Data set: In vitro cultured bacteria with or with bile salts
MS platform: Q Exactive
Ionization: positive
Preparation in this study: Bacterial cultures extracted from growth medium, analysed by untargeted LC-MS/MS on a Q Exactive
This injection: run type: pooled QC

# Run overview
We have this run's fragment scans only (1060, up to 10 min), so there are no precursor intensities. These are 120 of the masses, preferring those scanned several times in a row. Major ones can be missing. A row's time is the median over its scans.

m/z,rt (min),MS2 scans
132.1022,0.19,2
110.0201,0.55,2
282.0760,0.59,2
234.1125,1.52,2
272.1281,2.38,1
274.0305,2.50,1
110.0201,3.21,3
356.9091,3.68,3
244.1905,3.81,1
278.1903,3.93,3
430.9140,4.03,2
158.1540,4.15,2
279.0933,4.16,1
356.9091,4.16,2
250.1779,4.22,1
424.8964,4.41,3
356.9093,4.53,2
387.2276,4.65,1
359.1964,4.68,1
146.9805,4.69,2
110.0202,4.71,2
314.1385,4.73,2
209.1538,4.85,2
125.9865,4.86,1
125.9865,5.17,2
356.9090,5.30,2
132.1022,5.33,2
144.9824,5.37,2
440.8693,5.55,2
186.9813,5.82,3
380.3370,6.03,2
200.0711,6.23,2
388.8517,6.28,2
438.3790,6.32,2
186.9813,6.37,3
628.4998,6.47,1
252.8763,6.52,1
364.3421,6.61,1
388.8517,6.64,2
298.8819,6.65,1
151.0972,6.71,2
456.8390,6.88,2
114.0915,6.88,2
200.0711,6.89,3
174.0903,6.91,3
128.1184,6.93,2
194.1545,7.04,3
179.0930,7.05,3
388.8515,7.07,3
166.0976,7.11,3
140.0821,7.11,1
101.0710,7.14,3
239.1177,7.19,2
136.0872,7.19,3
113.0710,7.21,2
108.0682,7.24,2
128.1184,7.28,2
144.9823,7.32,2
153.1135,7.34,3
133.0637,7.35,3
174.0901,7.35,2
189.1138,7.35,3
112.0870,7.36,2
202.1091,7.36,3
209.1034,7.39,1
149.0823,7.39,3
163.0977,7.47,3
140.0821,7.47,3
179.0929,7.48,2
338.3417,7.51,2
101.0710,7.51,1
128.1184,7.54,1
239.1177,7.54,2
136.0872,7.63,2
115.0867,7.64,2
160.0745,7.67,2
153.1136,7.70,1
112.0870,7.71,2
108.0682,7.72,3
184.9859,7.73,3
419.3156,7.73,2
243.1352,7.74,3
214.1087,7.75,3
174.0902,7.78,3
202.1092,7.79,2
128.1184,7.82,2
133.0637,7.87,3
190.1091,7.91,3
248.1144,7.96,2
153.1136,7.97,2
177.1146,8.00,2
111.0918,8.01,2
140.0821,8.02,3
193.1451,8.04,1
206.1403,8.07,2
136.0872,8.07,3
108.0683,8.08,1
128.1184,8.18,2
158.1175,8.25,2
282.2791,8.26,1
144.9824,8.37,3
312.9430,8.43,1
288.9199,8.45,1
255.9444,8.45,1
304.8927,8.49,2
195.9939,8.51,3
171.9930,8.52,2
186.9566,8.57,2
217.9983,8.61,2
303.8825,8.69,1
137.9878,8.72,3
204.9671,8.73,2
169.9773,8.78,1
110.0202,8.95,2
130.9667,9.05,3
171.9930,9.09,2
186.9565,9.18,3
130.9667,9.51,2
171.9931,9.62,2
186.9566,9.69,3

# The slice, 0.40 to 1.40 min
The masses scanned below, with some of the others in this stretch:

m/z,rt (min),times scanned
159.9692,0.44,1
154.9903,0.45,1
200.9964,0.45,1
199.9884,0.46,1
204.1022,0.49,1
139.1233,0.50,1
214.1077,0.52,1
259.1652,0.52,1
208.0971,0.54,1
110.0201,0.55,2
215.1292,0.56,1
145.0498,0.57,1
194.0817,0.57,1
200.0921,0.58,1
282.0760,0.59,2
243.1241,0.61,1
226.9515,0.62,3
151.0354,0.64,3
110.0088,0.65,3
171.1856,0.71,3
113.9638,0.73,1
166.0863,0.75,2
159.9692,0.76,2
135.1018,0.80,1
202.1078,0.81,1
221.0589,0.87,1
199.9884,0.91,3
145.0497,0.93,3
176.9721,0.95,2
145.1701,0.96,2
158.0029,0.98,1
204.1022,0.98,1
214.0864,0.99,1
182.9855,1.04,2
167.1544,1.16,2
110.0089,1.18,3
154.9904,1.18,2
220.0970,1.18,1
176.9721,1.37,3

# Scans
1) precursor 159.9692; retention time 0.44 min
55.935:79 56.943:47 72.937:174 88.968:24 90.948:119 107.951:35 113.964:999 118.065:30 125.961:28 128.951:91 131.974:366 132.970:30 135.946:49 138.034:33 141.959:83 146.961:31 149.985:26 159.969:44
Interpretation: Likely inorganic or metal-containing ion. Confidence 0.80.

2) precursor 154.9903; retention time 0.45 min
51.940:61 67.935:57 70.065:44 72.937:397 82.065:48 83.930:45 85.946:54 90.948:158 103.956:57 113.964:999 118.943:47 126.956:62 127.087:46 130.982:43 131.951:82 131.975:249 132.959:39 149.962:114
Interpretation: Likely inorganic or metal-containing ion. Confidence 0.80.

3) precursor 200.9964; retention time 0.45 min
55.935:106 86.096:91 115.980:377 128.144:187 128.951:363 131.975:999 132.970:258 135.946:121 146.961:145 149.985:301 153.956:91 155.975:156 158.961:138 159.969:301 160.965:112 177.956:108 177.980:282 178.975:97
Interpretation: Likely inorganic or metal-containing ion. Confidence 0.80.

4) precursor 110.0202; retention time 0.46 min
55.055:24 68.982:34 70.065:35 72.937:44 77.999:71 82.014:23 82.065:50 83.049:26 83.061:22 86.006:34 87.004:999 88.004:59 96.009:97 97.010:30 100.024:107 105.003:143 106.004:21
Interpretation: Likely inorganic or metal-containing ion. Confidence 0.91.

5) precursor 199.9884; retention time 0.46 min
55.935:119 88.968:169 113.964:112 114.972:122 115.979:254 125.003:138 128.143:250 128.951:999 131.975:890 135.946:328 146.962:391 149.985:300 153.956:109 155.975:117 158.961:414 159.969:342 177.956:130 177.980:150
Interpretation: Likely inorganic or metal-containing ion. Confidence 0.80.

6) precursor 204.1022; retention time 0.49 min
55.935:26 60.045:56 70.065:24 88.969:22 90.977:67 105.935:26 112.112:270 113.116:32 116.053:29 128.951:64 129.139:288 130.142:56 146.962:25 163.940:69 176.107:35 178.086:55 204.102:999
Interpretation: Best ion formula, uncertain: C12H14NO2+. Possibly formed in the source.

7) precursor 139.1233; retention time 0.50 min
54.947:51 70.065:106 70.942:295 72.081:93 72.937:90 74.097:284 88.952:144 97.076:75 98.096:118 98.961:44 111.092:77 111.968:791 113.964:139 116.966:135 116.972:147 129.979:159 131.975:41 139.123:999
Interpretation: Best ion formula, uncertain: C8H15N2+. This spectrum alone may not be enough to confirm it. Much of the strong signal is not assigned to this ion.

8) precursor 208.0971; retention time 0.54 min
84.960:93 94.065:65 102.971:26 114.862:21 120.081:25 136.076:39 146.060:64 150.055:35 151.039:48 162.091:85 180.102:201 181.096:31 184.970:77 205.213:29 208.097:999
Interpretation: C11H14NO3+; most likely C11H13NO3 as [M+H]+. No structure assigned. Confidence 0.76.
Peaks: m/z 94.065 C6H8N+; m/z 120.081 C8H10N+; m/z 136.076 C8H10NO+; m/z 146.060 C9H8NO+; m/z 150.055 C8H8NO2+; m/z 151.039 C8H7O3+; m/z 162.091 C10H12NO+; m/z 180.102 C10H14NO2+; m/z 208.097 precursor

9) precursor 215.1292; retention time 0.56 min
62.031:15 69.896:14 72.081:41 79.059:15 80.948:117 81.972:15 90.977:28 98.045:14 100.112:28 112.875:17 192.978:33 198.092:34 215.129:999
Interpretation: Likely inorganic or metal-containing ion. This scan alone may not settle the call. Confidence 0.78.

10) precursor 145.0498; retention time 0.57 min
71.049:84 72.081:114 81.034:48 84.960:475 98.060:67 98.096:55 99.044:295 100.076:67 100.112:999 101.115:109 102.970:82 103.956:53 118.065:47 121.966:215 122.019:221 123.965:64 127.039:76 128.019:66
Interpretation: Ion formula C6H9O4+; adduct and structure open. Much of the strong signal is not assigned to this ion.

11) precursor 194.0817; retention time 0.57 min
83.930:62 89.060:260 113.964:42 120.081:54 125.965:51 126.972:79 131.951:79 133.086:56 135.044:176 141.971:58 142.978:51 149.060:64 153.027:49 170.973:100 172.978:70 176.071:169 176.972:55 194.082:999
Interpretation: Precursor loses H2O to 176.071, CH3NO to 149.060, C2H2O3 to 120.081. By mass alone: 120.081 C8H10N+. Possible markers: 120.081 (phenylalanine immonium). Ranked ion formulas (unconfirmed): C10H12NO3+, score 0.48.

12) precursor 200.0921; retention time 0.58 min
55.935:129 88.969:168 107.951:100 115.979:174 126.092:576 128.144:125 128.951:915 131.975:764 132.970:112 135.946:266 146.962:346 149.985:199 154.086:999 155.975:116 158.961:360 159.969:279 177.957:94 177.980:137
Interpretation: Best ion formula, uncertain: C9H14NO4+. This ion alone may not settle the call. Much of the strong signal is not assigned to this ion.

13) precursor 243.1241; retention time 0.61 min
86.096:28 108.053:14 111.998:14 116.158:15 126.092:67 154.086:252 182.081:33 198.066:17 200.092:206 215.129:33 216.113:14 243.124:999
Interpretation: Precursor loses CO to 215.129. By mass alone: 86.096 C5H12N+.

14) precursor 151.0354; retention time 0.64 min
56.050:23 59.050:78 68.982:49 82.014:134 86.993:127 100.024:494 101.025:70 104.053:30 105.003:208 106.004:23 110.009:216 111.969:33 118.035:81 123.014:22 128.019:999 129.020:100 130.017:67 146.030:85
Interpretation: Probably not a sample metabolite as such: magnesium adduct ion, MgC5H7N2O2+. Confidence 0.79.

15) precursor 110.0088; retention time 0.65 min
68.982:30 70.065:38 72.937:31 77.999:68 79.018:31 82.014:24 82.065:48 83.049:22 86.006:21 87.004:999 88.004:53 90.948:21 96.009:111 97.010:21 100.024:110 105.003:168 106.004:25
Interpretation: Probably not a sample metabolite as such: magnesium adduct ion, MgC3H4NO2+. Confidence 0.94.

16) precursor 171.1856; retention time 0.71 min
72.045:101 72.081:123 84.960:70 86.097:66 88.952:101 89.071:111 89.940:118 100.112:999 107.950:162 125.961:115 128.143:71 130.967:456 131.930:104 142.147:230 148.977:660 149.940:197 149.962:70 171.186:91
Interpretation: C10H23N2+; most likely C10H22N2 as [M+H]+. No structure assigned. Much of the strong signal is not assigned to this ion.

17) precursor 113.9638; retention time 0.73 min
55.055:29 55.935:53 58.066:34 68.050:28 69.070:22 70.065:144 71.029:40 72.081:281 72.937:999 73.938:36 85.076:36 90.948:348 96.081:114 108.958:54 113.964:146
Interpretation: Probably not a sample metabolite as such: iron adduct ion, FeC2H4NO+. This scan alone may not settle the call. Confidence 0.95.

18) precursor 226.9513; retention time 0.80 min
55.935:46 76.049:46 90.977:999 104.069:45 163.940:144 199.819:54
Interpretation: Likely salt cluster ion. Confidence 0.65.

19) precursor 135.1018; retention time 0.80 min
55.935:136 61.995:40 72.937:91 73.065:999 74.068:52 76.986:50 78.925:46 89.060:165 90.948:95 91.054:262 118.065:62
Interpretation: Likely 2-(2-Ethoxyethoxy)ethanol, CCOCCOCCO (C6H14O3, [M+H]+). Confidence 0.81. Likely class: Organooxygen compounds.
Candidates for C6H14O3 [M+H]+, with the chance of each: 2-(2-Ethoxyethoxy)ethanol, CCOCCOCCO, p=0.81; other, p=0.19
Peaks: m/z 73.065 C4H9O+ (piece *CCOCC); m/z 89.060 C4H9O2+

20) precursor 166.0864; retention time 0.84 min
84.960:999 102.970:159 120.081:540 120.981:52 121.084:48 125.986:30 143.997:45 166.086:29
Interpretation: Ion formula C9H12NO2+; adduct and structure open. This scan alone may not settle the call. Much of the strong signal is not assigned to this ion.

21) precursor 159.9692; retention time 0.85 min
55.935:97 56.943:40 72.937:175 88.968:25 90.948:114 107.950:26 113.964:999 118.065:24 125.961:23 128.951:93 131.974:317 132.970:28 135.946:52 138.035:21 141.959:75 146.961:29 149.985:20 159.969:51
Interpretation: Likely inorganic or metal-containing ion. Confidence 0.80.

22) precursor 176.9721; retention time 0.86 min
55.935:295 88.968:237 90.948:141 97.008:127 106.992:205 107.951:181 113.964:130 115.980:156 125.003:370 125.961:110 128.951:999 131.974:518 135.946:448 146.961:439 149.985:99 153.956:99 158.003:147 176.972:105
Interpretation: Likely inorganic or metal-containing ion. Confidence 0.80.

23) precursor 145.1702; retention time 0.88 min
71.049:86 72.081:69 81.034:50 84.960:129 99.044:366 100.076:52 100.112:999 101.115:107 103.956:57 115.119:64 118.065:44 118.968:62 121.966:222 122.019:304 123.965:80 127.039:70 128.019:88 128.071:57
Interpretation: C8H21N2+; most likely C8H20N2 as [M+H]+. No structure assigned. Much of the strong signal is not assigned to this ion.

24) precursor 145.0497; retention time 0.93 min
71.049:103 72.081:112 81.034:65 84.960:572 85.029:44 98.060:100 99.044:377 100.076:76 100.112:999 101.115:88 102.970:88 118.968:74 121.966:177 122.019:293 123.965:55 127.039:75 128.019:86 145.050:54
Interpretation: Ion formula C6H9O4+; adduct and structure open. Much of the strong signal is not assigned to this ion.

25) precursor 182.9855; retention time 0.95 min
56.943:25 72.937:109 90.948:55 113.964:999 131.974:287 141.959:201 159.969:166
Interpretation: Likely inorganic or metal-containing ion. Confidence 0.80.

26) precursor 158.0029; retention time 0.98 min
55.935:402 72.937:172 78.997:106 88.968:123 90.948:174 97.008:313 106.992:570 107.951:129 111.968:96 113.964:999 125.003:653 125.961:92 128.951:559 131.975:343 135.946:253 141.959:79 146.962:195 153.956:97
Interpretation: Likely inorganic or metal-containing ion. This scan alone may not settle the call. Confidence 0.78.

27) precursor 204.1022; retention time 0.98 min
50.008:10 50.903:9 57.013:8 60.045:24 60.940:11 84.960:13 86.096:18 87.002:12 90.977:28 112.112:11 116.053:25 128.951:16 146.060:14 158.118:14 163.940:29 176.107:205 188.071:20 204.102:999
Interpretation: Best ion formula, uncertain: C12H14NO2+. Confidence 0.79.
Peaks: m/z 60.045 C2H6NO+; m/z 146.060 C9H8NO+; m/z 176.107 C11H14NO+; m/z 188.071 C11H10NO2+; m/z 204.102 precursor

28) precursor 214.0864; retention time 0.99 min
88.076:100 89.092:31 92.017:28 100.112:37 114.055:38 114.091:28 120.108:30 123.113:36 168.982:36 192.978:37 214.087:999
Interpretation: Best ion formula, uncertain: C13H12NO2+.

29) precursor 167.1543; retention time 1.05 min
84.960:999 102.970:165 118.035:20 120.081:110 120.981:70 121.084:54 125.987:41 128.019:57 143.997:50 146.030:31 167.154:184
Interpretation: Best ion formula, uncertain: C10H19N2+. This spectrum alone may not be enough to confirm it. Much of the strong signal is not assigned to this ion.

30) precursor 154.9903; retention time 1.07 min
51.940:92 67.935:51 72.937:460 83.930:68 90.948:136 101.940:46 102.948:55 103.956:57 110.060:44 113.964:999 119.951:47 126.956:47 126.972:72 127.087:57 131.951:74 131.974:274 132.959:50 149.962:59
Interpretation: Likely inorganic or metal-containing ion. Confidence 0.80.

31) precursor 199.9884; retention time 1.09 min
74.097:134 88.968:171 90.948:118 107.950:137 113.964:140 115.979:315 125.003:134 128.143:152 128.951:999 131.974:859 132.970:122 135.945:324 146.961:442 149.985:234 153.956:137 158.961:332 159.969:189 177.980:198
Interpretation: Likely inorganic or metal-containing ion. Confidence 0.80.

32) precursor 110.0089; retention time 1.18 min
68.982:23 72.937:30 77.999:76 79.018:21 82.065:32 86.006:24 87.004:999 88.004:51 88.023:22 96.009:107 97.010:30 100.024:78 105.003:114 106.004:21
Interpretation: Probably not a sample metabolite as such: magnesium adduct ion, MgC3H4NO2+. Confidence 0.94.

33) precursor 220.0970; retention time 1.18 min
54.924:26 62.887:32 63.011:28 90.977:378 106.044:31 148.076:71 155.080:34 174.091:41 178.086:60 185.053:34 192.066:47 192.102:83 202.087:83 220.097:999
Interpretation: Best ion formula, uncertain: C12H14NO3+. Confidence 0.74.
Peaks: m/z 148.076 C9H10NO+; m/z 174.091 C11H12NO+; m/z 178.086 C10H12NO2+; m/z 192.066 C10H10NO3+; m/z 192.102 C11H14NO2+; m/z 202.087 C12H12NO2+; m/z 220.097 precursor

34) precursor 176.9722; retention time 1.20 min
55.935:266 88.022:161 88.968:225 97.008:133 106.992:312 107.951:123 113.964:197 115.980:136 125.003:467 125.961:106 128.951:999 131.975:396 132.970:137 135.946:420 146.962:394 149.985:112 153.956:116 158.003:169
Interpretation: Likely inorganic or metal-containing ion. Confidence 0.80.

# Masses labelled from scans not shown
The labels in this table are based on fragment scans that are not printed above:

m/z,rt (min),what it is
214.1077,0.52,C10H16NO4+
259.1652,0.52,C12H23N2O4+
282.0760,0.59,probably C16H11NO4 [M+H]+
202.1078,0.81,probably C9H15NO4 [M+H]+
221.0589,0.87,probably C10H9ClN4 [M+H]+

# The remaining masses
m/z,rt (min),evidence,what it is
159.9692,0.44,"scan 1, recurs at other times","probably an inorganic or metal-containing ion (perhaps background, or a peak's tail)"
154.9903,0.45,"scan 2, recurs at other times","probably an inorganic or metal-containing ion (perhaps background, or a peak's tail)"
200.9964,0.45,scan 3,probably an inorganic or metal-containing ion
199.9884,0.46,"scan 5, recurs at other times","probably an inorganic or metal-containing ion (perhaps background, or a peak's tail)"
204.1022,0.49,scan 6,tentatively C12H14NO2+
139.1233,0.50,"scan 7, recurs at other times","tentatively C8H15N2+ (the spectrum may be mixed) (perhaps background, or a peak's tail)"
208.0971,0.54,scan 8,probably C11H13NO3 [M+H]+
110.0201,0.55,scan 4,probably an inorganic or metal-containing ion
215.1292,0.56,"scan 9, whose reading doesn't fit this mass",unknown
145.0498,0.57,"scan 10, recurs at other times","probably C6H9O4+ (the spectrum may be mixed) (perhaps background, or a peak's tail)"
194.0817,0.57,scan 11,unknown
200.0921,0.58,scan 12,tentatively C9H14NO4+ (the spectrum may be mixed)
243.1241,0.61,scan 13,unknown
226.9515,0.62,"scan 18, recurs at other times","probably a salt cluster ion (perhaps background, or a peak's tail)"
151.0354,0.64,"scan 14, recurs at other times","probably a magnesium adduct ion (perhaps background, or a peak's tail)"
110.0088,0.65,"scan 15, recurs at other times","probably a magnesium adduct ion (perhaps background, or a peak's tail)"
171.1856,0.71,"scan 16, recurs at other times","probably C10H22N2 [M+H]+ (the spectrum may be mixed) (perhaps background, or a peak's tail)"
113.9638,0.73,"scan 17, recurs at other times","probably an iron adduct ion (perhaps background, or a peak's tail)"
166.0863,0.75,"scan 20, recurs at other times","probably C9H12NO2+ (the spectrum may be mixed) (perhaps background, or a peak's tail)"
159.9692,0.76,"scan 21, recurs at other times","probably an inorganic or metal-containing ion (perhaps background, or a peak's tail)"
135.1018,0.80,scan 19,"likely 2-(2-Ethoxyethoxy)ethanol, C6H14O3 [M+H]+, usually a lab contaminant"
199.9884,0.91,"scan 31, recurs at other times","probably an inorganic or metal-containing ion (perhaps background, or a peak's tail)"
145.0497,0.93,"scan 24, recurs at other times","probably C6H9O4+ (the spectrum may be mixed) (perhaps background, or a peak's tail)"
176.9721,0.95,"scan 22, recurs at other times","probably an inorganic or metal-containing ion (perhaps background, or a peak's tail)"
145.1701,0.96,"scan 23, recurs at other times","probably C8H20N2 [M+H]+ (the spectrum may be mixed) (perhaps background, or a peak's tail)"
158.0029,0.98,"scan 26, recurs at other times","probably an inorganic or metal-containing ion (perhaps background, or a peak's tail)"
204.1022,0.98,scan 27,tentatively C12H14NO2+
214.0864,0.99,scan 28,tentatively C13H12NO2+
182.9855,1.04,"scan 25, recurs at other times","probably an inorganic or metal-containing ion (perhaps background, or a peak's tail)"
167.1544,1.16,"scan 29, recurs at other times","tentatively C10H19N2+ (the spectrum may be mixed) (perhaps background, or a peak's tail)"
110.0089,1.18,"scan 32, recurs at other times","probably a magnesium adduct ion (perhaps background, or a peak's tail)"
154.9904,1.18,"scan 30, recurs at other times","probably an inorganic or metal-containing ion (perhaps background, or a peak's tail)"
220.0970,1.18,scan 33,tentatively C12H14NO3+
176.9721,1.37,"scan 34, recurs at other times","probably an inorganic or metal-containing ion (perhaps background, or a peak's tail)"